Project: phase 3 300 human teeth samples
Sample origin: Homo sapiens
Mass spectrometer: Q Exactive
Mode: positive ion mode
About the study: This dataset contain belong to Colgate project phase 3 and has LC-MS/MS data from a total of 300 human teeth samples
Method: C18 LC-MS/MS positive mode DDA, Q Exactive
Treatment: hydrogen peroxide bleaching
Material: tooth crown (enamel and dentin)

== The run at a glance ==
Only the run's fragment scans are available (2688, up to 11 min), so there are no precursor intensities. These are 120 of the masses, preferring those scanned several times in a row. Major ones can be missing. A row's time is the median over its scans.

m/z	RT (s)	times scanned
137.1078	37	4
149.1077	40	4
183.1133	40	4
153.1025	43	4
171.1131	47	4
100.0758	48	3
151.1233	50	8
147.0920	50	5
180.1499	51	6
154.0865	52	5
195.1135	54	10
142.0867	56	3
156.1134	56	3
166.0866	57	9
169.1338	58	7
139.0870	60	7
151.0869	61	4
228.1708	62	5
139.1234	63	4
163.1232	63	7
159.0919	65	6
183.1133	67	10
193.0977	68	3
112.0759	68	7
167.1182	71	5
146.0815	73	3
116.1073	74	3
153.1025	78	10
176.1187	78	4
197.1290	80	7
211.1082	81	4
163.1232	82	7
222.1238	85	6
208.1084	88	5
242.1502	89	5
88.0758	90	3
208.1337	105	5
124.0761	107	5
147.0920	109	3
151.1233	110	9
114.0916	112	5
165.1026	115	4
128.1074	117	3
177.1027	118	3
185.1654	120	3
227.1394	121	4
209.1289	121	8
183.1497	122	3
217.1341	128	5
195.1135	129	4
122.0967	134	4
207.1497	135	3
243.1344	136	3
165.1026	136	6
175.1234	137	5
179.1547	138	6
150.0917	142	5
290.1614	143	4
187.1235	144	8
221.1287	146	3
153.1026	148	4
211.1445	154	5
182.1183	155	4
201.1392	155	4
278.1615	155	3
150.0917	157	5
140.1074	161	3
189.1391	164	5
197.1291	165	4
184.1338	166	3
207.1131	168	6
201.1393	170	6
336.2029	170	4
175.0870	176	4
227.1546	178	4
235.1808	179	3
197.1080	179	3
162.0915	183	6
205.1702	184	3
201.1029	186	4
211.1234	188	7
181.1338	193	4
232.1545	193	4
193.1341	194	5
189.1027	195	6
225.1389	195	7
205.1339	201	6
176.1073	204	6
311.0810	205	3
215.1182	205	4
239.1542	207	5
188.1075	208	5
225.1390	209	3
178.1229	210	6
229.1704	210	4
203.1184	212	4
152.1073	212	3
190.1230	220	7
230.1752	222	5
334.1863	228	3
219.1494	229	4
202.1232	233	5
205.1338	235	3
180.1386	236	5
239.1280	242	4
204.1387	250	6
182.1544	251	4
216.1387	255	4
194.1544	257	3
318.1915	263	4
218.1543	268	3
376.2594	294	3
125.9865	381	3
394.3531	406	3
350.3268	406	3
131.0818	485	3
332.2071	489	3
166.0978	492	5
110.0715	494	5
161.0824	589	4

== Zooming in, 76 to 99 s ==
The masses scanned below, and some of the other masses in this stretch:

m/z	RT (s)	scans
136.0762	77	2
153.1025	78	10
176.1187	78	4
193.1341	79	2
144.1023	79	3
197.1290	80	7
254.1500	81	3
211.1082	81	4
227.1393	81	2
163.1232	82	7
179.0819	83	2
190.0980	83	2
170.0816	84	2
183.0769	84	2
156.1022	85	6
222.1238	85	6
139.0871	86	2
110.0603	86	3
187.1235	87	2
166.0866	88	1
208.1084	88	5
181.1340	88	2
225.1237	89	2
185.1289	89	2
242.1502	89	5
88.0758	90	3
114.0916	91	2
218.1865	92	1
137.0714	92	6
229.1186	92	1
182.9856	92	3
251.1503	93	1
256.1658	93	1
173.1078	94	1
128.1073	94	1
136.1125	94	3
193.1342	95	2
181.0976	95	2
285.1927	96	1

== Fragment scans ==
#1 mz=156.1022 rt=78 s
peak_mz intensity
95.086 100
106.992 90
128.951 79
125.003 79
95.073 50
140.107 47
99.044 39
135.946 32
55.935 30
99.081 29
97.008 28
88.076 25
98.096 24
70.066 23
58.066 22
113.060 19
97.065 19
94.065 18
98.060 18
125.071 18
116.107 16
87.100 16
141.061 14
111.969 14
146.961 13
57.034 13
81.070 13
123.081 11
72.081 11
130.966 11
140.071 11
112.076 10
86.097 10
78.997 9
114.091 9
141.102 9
C8H14NO2+; most likely C8H13NO2 as [M+H]+. No structure assigned.

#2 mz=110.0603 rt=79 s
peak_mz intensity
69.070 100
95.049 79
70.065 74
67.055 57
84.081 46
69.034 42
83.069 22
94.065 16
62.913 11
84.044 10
The ion is C6H8NO+.

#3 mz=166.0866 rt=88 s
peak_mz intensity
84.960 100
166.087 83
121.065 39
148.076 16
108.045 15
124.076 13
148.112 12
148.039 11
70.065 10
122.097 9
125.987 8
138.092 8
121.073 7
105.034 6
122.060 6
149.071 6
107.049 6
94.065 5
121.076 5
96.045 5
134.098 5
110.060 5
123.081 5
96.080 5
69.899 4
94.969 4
The ion is C9H12NO2+.

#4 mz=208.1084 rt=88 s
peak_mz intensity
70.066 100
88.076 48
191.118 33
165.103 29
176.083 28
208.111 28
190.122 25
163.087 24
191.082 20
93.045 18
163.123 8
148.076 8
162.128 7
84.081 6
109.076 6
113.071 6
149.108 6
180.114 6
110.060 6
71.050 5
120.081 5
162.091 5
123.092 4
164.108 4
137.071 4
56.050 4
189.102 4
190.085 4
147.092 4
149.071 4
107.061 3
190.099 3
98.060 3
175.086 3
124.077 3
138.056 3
Tentative composition C10H14N3O2+. (p = 0.88).
Peak assignments:
56.050 C3H6N+
70.066 C4H8N+
71.050 C4H7O+
84.081 C5H10N+
88.076 C4H10NO+
93.045 C5H5N2+
109.076 C6H9N2+
110.060 C6H8NO+
113.071 C5H9N2O+
120.081 C8H10N+
123.092 C7H11N2+
137.071 C7H9N2O+
148.076 C9H10NO+
149.108 C9H13N2+
163.087 C9H11N2O+
165.103 C9H13N2O+
176.083 C9H10N3O+
180.114 C9H14N3O+
191.082 C10H11N2O2+

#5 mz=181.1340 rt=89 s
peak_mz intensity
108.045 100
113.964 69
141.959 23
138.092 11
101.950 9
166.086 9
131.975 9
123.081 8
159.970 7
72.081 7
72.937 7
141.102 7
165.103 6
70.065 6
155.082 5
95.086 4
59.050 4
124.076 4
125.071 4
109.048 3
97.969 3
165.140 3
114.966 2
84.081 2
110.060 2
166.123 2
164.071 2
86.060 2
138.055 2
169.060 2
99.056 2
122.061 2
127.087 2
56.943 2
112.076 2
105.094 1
The ion is C10H17N2O+. This scan alone may not settle the call. (p = 0.98).
Peak assignments:
59.050 C3H7O+
70.065 C4H8N+
72.081 C4H10N+
95.086 C7H11+
108.045 C6H6NO+
123.081 C8H11O+
138.092 C8H12NO+
141.102 C7H13N2O+
165.103 C9H13N2O+

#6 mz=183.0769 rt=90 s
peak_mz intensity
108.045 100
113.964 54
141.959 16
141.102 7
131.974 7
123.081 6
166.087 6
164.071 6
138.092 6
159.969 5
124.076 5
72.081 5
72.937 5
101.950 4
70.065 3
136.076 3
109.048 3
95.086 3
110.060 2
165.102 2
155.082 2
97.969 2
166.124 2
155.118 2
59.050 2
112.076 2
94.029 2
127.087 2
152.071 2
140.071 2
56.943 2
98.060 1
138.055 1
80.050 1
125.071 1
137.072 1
C8H11N2O3+; most likely C8H10N2O3 as [M+H]+. No structure assigned. (p = 0.87).
Peak assignments:
108.045 C6H6NO+
124.076 C7H10NO+

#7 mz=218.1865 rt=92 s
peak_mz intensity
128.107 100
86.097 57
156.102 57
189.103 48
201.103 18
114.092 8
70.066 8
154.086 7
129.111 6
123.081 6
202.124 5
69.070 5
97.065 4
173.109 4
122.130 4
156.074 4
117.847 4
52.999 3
Tentative composition C10H24N3O2+. (p = 0.71).
Peak assignments:
69.070 C5H9+
70.066 C4H8N+
86.097 C5H12N+
97.065 C6H9O+
114.092 C6H12NO+
128.107 C7H14NO+

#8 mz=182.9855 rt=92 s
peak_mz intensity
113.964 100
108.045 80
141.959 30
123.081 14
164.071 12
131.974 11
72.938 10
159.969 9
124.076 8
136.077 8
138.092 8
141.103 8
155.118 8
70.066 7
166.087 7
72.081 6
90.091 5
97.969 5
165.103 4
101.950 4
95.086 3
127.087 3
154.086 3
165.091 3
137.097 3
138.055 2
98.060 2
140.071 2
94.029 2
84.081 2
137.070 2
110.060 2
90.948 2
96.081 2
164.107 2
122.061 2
Reads as iron adduct ion (FeC5H7N2O2+). (p = 0.87)

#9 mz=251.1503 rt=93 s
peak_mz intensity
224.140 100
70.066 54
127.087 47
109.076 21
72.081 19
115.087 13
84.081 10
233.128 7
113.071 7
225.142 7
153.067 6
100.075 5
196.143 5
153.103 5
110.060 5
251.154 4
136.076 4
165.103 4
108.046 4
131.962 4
C12H19N4O2+; most likely C12H18N4O2 as [M+H]+. No structure assigned. (p = 0.76). Likely class: Carboxylic acids and derivatives.
Peak assignments:
70.066 C4H8N+
72.081 C4H10N+
84.081 C5H10N+
100.075 C5H10NO+
109.076 C6H9N2+
110.060 C6H8NO+
113.071 C5H9N2O+
115.087 C5H11N2O+
127.087 C6H11N2O+
136.076 C8H10NO+
153.067 C7H9N2O2+
153.103 C8H13N2O+
165.103 C9H13N2O+
224.140 C11H18N3O2+

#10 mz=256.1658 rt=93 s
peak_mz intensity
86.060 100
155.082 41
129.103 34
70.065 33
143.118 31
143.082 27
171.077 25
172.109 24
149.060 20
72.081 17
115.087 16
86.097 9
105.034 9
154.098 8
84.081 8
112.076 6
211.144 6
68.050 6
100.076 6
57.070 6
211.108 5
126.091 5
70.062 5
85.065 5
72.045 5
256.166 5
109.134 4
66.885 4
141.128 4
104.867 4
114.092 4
Tentative composition C12H22N3O3+. (p = 0.88).
Peak assignments:
57.070 C4H9+
68.050 C4H6N+
70.065 C4H8N+
72.045 C3H6NO+
72.081 C4H10N+
84.081 C5H10N+
85.065 C5H9O+
86.060 C4H8NO+
86.097 C5H12N+
100.076 C5H10NO+
105.034 C7H5O+
112.076 C6H10NO+
115.087 C5H11N2O+
126.091 C7H12NO+
129.103 C6H13N2O+
143.082 C6H11N2O2+
143.118 C7H15N2O+
149.060 C9H9O2+
154.098 C7H12N3O+
155.082 C7H11N2O2+
171.077 C7H11N2O3+
172.109 C7H14N3O2+
211.108 C10H15N2O3+
211.144 C11H19N2O2+
256.166 C12H22N3O3+ (precursor)

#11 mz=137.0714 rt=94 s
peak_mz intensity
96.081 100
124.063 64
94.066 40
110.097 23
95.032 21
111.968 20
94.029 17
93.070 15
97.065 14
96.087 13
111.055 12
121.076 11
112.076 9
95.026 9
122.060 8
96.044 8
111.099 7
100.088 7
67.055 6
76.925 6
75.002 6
Tentative composition C7H9N2O+. Much of the strong signal is not assigned to this ion.

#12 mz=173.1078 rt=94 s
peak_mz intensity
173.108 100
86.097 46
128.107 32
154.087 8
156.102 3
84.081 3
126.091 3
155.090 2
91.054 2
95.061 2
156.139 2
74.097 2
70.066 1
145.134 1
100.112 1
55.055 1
Tentative composition C11H13N2+.

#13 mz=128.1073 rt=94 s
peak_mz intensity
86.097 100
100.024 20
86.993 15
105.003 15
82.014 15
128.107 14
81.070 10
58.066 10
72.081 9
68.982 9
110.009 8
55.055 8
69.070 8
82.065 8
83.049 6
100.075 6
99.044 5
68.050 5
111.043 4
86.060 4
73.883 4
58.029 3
C7H14NO+; most likely C7H13NO as [M+H]+. No structure assigned. (p = 0.78).
Peak assignments:
55.055 C4H7+
58.066 C3H8N+
68.050 C4H6N+
69.070 C5H9+
72.081 C4H10N+
81.070 C6H9+
82.065 C5H8N+
83.049 C5H7O+
86.097 C5H12N+
100.075 C5H10NO+
128.107 C7H14NO+ (precursor)

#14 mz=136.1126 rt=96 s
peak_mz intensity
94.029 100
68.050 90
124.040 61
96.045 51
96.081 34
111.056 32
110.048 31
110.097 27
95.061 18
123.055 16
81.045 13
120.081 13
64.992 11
The ion is C9H14N+. This scan alone may not settle the call. Much of the strong signal is not assigned to this ion.

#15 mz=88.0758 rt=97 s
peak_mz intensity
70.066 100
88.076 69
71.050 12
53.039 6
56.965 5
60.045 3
C4H10NO+; most likely C4H9NO as [M+H]+. No structure assigned. This scan alone may not settle the call. (p = 0.89).
Peak assignments:
53.039 C4H5+
70.066 C4H8N+
71.050 C4H7O+
88.076 C4H10NO+ (precursor)
Structure candidates for C4H9NO [M+H]+, most likely first:
3-iminobutan-2-ol, CC(=N)C(C)O 12%
4-iminobutan-2-ol, CC(O)CC=N 7%
4-iminobutan-1-ol, N=CCCCO 5%
something else 76%

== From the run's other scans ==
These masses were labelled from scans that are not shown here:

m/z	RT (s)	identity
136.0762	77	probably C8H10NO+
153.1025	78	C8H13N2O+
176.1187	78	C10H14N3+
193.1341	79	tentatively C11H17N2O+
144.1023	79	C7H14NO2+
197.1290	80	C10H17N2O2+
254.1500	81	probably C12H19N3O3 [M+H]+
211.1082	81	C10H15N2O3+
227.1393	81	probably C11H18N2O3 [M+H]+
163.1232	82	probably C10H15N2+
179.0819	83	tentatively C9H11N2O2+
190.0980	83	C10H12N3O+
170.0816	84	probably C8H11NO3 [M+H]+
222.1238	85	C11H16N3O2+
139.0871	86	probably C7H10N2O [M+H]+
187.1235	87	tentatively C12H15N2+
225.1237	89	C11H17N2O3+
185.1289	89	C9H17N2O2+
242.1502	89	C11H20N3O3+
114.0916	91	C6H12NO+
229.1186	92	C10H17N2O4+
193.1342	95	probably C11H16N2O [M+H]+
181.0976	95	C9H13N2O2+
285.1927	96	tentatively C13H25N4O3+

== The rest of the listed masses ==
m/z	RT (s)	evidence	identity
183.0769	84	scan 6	probably C8H10N2O3 [M+H]+
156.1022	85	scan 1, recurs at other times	probably C8H13NO2 [M+H]+ (perhaps background, or a peak's tail)
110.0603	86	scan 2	probably C6H8NO+
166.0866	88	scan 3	probably C9H12NO2+
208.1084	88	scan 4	tentatively C10H14N3O2+
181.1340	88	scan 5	probably C10H17N2O+
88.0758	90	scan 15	probably C4H9NO [M+H]+
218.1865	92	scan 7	tentatively C10H24N3O2+
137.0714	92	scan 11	tentatively C7H9N2O+ (the spectrum may be mixed)
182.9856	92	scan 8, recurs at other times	probably an iron adduct ion (perhaps background, or a peak's tail)
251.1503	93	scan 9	probably C12H18N4O2 [M+H]+
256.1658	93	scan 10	tentatively C12H22N3O3+
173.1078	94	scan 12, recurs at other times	tentatively C11H13N2+ (perhaps background, or a peak's tail)
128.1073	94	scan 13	probably C7H13NO [M+H]+
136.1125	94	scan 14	probably C9H14N+ (the spectrum may be mixed)